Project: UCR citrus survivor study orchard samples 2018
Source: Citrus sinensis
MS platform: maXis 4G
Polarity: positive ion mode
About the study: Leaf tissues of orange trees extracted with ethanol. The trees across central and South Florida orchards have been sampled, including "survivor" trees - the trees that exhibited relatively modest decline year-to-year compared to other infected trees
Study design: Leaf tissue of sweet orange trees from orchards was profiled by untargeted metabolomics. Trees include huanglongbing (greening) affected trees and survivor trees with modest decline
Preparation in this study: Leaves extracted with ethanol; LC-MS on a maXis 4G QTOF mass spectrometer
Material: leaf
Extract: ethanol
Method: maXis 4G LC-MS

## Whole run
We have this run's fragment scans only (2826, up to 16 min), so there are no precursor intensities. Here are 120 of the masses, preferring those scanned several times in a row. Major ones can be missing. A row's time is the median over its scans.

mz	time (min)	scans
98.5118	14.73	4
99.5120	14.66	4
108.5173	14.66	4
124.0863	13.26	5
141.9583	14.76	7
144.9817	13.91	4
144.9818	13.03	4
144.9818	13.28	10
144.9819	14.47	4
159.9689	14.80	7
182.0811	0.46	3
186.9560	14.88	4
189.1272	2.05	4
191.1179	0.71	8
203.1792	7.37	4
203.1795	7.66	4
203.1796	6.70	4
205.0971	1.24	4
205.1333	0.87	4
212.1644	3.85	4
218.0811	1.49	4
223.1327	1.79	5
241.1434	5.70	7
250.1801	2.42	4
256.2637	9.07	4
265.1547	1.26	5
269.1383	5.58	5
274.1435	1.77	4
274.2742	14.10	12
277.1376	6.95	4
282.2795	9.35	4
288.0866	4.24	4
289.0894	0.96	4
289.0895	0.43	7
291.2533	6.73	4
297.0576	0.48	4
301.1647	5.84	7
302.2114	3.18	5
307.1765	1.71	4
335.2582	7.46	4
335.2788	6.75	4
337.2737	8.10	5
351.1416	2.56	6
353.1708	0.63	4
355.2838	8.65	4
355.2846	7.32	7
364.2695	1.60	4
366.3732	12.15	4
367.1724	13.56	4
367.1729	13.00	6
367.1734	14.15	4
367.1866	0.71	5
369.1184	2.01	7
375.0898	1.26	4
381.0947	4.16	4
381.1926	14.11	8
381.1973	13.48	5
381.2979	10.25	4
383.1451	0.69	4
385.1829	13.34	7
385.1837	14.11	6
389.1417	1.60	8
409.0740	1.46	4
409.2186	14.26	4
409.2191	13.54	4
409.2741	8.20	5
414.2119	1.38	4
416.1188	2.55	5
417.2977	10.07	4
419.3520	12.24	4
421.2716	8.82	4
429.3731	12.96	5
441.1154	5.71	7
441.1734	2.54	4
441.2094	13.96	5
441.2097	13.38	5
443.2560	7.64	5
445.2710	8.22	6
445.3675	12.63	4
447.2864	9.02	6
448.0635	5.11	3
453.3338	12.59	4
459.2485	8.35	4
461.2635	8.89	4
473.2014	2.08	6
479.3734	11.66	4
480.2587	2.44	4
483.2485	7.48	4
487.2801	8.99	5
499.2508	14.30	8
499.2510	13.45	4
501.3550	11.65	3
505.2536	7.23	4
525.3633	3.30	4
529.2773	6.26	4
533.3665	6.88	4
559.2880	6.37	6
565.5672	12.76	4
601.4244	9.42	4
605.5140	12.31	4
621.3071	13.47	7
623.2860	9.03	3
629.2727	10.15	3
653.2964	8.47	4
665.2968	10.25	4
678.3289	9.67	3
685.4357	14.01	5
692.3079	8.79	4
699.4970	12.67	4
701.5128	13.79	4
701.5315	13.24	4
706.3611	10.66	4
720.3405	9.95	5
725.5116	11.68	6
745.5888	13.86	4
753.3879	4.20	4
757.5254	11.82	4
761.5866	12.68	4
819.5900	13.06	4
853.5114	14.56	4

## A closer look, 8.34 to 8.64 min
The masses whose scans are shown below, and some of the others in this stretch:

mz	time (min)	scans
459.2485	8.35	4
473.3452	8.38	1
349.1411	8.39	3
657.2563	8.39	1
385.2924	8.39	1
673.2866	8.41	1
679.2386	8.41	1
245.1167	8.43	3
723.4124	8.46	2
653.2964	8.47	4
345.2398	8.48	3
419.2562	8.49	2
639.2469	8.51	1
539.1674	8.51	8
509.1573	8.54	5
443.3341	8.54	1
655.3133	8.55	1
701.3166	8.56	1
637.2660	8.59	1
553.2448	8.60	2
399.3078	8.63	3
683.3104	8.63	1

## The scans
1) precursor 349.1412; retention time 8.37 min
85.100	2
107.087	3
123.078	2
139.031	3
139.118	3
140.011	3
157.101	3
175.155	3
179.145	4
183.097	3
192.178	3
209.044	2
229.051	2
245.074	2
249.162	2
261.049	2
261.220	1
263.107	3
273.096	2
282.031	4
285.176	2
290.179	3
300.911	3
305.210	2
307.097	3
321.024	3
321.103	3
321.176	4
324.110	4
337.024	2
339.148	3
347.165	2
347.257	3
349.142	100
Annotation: Ion formula probably C20H22NaO4+. A better scan would help confirm this.

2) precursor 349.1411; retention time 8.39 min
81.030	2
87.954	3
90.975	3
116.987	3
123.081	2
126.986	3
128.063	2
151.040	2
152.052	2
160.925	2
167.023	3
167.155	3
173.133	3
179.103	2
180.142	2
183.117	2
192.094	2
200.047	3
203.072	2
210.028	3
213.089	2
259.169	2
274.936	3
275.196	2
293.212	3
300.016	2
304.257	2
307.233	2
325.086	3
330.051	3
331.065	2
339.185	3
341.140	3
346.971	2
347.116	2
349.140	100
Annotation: Ion formula probably C20H22NaO4+. A better scan would help confirm this.

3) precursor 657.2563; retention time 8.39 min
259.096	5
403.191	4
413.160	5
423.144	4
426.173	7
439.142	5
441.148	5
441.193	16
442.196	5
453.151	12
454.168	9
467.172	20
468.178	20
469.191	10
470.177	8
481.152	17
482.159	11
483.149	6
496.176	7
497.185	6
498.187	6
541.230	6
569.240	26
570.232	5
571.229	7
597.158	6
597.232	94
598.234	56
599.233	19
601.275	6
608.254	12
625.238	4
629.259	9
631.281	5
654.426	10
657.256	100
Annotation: Ion formula probably C35H37N4O9+. A better scan would help confirm this.
Peak assignments:
  m/z 657.256 precursor
  m/z 629.259 C34H37N4O8+ (CO lost)
  m/z 597.232 C33H33N4O7+ (C2H4O2 lost)
  m/z 498.187 C25H28N3O8+
  m/z 497.185 C33H25N2O3+
  m/z 496.176 C30H26NO6+
  m/z 483.149 C23H23N4O8+
  m/z 482.159 C29H24NO6+
  m/z 481.152 C29H23NO6+•
  m/z 453.151 C23H23N3O7+•
  m/z 413.160 C24H21N4O3+
  m/z 403.191 C27H23N4+
  m/z 259.096 C15H15O4+

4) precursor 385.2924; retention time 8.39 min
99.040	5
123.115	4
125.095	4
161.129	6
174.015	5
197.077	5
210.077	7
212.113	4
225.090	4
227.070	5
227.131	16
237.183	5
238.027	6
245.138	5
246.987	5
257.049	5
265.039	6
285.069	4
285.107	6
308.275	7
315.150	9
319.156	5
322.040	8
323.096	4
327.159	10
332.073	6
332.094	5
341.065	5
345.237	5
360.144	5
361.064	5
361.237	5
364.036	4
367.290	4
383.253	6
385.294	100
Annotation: Ion formula C20H42NaO5+; adduct and structure open. Another ion of the same compound would help confirm this.

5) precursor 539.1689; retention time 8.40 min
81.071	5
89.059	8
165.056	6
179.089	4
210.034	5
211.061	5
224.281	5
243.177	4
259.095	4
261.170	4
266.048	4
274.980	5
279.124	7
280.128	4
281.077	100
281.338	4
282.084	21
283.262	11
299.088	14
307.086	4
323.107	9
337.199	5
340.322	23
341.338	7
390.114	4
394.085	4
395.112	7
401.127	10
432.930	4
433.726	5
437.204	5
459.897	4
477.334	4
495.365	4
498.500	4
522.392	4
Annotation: Ion formula C30H28NaO8+; adduct and structure open. A better scan would help confirm this.
Peak assignments:
  m/z 395.112 C22H19O7+
  m/z 323.107 C23H15O2+
  m/z 299.088 C15H16NaO5+
  m/z 281.077 C15H14NaO4+
  m/z 259.095 C15H15O4+
  m/z 211.061 C10H11O5+
  m/z 81.071 C6H9+

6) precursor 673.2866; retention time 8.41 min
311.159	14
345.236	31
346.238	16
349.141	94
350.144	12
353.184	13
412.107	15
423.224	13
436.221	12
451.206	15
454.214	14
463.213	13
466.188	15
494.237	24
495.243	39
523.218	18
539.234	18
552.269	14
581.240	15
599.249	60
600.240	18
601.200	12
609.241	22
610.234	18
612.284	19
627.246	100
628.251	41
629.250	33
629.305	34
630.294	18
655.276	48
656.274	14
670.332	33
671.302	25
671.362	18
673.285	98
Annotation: Formula only (level 4): C33H40F3N6O4P, [M+H]+.
Peak assignments:
  m/z 673.285 precursor
  m/z 655.276 C33H39F3N6O3P+ (H2O lost)
  m/z 600.240 C29H35F2N6O4P+•

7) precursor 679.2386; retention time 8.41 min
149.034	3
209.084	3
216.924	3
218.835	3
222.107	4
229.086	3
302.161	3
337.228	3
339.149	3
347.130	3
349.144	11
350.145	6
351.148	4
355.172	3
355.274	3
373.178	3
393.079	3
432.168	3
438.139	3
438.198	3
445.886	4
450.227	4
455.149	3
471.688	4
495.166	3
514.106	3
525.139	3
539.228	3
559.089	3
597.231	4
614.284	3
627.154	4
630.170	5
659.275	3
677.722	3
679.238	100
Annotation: Ion formula probably C35H36N4NaO9+. Another ion of the same compound would help confirm this.
Peak assignments:
  m/z 679.238 precursor
  m/z 597.231 C31H34N4NaO7+ (C4H2O2 lost)
  m/z 525.139 C28H21N4O7+
  m/z 455.149 C28H23O6+
  m/z 450.227 C27H32NO5+
  m/z 438.139 C21H23N2NaO7+•
  m/z 432.168 C26H23N3NaO2+
  m/z 393.079 C17H14N4NaO6+
  m/z 347.130 C13H24NaO9+
  m/z 339.149 C23H19N2O+
  m/z 337.228 C22H29N2O+
  m/z 302.161 C17H22N2O3+•
  m/z 229.086 C14H13O3+
  m/z 209.084 C14H11NO+•
  m/z 149.034 C7H5N2O2+

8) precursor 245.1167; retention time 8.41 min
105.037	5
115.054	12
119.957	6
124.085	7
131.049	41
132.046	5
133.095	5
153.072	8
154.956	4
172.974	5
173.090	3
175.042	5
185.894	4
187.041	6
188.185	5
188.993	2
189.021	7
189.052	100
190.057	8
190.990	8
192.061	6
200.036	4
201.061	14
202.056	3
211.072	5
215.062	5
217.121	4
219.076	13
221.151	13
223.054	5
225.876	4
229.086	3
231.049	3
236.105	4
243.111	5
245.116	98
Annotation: Ion formula probably C15H17O3+.

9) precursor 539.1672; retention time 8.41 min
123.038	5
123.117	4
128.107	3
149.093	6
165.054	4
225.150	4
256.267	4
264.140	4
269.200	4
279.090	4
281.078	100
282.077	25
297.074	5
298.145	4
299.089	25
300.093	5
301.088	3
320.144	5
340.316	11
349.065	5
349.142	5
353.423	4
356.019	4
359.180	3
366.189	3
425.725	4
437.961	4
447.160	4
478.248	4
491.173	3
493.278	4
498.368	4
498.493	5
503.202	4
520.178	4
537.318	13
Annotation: Ion formula C30H28NaO8+; adduct and structure open.
Peak assignments:
  m/z 349.142 C20H22NaO4+
  m/z 299.089 C15H16NaO5+
  m/z 297.074 C15H14NaO5+
  m/z 281.078 C15H14NaO4+
  m/z 149.093 C8H14NaO+

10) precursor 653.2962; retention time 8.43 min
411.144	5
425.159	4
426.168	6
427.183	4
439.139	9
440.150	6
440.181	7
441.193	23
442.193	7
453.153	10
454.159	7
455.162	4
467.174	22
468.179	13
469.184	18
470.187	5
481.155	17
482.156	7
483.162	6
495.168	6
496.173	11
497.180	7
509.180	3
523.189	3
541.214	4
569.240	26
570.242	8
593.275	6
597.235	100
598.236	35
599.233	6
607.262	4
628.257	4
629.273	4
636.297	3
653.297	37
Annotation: Ion C37H41N4O7+, likely [M+H]+ of C37H40N4O7; structure open.

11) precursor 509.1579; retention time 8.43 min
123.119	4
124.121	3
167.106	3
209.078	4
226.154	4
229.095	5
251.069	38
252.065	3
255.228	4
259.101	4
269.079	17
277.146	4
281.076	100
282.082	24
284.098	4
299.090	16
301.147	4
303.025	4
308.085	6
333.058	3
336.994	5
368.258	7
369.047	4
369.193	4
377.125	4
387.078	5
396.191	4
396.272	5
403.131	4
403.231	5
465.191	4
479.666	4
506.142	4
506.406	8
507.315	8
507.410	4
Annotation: Ion formula probably C26H30KO8+. A better scan would help confirm this.

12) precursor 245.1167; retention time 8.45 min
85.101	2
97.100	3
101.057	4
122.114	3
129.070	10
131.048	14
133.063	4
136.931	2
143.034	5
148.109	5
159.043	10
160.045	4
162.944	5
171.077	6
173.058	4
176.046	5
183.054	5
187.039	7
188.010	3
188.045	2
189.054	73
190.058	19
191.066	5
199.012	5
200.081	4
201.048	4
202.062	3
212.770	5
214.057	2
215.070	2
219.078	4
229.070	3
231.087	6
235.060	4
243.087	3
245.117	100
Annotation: Ion formula C15H17O3+; adduct and structure open. Class: Coumarins and derivatives.
Peak assignments:
  m/z 245.117 precursor
  m/z 189.054 C11H9O3+ (C4H8 lost)
  m/z 187.039 C11H7O3+ (C4H10 lost)
  m/z 159.043 C10H7O2+ (C5H10O lost)
  m/z 129.070 C10H9+
Chance of each structure for C15H16O3 [M+H]+:
  Osthole, COc1ccc2ccc(=O)oc2c1CC=C(C)C, p=0.26
  not listed, p=0.74

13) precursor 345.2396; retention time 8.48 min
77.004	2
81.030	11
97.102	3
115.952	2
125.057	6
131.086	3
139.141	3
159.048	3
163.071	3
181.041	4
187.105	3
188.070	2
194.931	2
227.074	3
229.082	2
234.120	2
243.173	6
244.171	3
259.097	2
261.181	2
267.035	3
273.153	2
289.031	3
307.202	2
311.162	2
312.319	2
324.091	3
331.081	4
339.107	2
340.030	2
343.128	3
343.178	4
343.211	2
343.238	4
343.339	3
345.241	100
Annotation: Ion formula probably C20H34NaO3+. A better scan would help confirm this.

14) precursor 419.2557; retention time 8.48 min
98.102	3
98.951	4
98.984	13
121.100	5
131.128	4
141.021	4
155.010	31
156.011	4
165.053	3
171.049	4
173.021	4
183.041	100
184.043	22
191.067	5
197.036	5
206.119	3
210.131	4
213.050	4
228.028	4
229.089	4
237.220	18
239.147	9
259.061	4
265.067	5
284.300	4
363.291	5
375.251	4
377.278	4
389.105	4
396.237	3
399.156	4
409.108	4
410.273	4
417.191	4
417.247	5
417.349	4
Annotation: Ion formula probably C21H40O6P+. A better scan would help confirm this.
Peak assignments:
  m/z 237.220 C16H29O+
  m/z 197.036 C9H10O3P+
  m/z 183.041 C5H12O5P+
  m/z 155.010 C3H8O5P+
  m/z 121.100 C9H13+
  m/z 98.984 H4O4P+
Chance of each structure for C21H39O6P [M+H]+:
  CPA(18:1(9Z)/0:0), CCCCCCCCC=CCCCCCCCC(=O)OCC1COP(=O)(O)O1, p=0.19
  CPA(18:1(11Z)/0:0), CCCCCCC=CCCCCCCCCCC(=O)OCC1COP(=O)(O)O1, p=0.08
  CCCCCCCCC=CCCCCCCCC(=O)OC1COP(=O)(O)OC1, p=0.03
  not listed, p=0.70

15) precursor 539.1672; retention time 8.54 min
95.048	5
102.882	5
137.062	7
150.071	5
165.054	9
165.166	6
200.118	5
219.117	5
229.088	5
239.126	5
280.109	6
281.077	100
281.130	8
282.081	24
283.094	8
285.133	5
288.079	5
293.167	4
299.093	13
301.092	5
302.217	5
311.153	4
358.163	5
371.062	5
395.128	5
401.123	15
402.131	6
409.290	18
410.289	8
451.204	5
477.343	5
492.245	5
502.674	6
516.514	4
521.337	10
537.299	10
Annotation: Ion formula C30H28NaO8+; adduct and structure open.
Peak assignments:
  m/z 401.123 C21H21O8+
  m/z 395.128 C26H19O4+
  m/z 301.092 C13H17O8+
  m/z 285.133 C14H21O6+
  m/z 283.094 C15H16NaO4+
  m/z 281.077 C15H14NaO4+
  m/z 219.117 C17H15+
  m/z 165.054 C9H9O3+
  m/z 95.048 C6H7O+

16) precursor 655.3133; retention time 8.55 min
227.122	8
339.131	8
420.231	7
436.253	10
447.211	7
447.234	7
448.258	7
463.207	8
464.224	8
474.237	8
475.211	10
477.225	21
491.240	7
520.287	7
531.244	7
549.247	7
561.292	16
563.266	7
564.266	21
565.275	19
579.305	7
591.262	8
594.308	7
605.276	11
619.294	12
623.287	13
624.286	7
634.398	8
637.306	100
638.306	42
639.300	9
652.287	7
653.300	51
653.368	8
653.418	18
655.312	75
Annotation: Ion formula probably C37H43N4O7+.

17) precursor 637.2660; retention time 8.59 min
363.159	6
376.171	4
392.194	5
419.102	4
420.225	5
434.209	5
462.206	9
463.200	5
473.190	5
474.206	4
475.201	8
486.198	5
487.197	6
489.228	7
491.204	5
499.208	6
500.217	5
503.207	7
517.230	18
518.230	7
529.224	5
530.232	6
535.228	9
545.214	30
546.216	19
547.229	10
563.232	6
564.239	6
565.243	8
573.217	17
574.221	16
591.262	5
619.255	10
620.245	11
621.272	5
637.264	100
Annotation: Ion formula probably C36H37N4O7+. Class: Tetrapyrroles and derivatives.
Peak assignments:
  m/z 637.264 precursor
  m/z 619.255 C36H35N4O6+ (H2O lost)
  m/z 565.243 C33H33N4O5+ (C3H4O2 lost)
  m/z 564.239 C35H34NO6+ (CH3N3O lost)
  m/z 547.229 C30H33N3O7+•
  m/z 545.214 C30H31N3O7+•
  m/z 530.232 C35H32NO4+
  m/z 529.224 C35H31NO4+•
  m/z 500.217 C29H30N3O5+
  m/z 489.228 C31H29N4O2+
  m/z 487.197 C27H27N4O5+
  m/z 475.201 C31H27N2O3+
  m/z 474.206 C32H28NO3+
  m/z 463.200 C30H27N2O3+
  m/z 462.206 C31H28NO3+
  m/z 419.102 C26H15N2O4+
  m/z 392.194 C20H28N2O6+•

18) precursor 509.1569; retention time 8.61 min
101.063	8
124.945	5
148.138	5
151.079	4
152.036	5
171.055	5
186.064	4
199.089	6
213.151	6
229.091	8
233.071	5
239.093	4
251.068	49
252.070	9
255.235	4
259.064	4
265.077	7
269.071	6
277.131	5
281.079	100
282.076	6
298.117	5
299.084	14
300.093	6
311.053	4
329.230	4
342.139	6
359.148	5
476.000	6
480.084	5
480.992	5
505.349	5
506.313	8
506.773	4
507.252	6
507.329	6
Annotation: Ion C29H26NaO7+, likely [M+Na]+ of C29H26O7; structure open. A better scan would help confirm this.
Peak assignments:
  m/z 311.053 C15H12NaO6+
  m/z 281.079 C17H13O4+
  m/z 251.068 C14H12NaO3+

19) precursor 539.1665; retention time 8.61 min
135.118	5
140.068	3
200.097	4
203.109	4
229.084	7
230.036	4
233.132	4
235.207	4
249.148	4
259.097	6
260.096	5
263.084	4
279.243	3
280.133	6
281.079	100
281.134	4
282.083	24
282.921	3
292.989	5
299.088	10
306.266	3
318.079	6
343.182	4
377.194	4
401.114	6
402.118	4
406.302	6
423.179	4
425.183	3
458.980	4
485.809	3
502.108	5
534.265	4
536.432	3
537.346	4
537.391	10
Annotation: Ion formula C30H28NaO8+; adduct and structure open. A better scan would help confirm this.
Peak assignments:
  m/z 401.114 C26H18NaO3+
  m/z 299.088 C15H16NaO5+
  m/z 281.079 C15H14NaO4+
  m/z 259.097 C15H15O4+
  m/z 229.084 C12H14NaO3+

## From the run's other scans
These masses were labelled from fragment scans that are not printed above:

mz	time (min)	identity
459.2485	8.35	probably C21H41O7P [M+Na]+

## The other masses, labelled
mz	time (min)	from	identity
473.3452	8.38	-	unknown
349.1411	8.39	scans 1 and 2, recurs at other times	tentatively C20H22NaO4+ (perhaps background, or a peak's tail)
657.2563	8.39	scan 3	tentatively C35H37N4O9+
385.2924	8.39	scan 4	probably C20H42NaO5+
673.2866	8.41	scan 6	probably C33H40F3N6O4P [M+H]+
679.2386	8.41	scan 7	tentatively C35H36N4NaO9+
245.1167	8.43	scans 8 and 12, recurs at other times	tentatively C15H17O3+ (perhaps background, or a peak's tail)
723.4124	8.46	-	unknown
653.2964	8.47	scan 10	probably C37H40N4O7 [M+H]+
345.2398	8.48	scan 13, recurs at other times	tentatively C20H34NaO3+ (perhaps background, or a peak's tail)
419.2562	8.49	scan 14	tentatively C21H40O6P+
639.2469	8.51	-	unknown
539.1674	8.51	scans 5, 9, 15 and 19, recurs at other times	probably C30H28NaO8+ (perhaps background, or a peak's tail)
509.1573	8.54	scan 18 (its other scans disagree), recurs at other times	probably C29H26O7 [M+Na]+ (perhaps background, or a peak's tail)
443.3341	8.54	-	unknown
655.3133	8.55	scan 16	tentatively C37H43N4O7+
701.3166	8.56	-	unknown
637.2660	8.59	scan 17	tentatively C36H37N4O7+
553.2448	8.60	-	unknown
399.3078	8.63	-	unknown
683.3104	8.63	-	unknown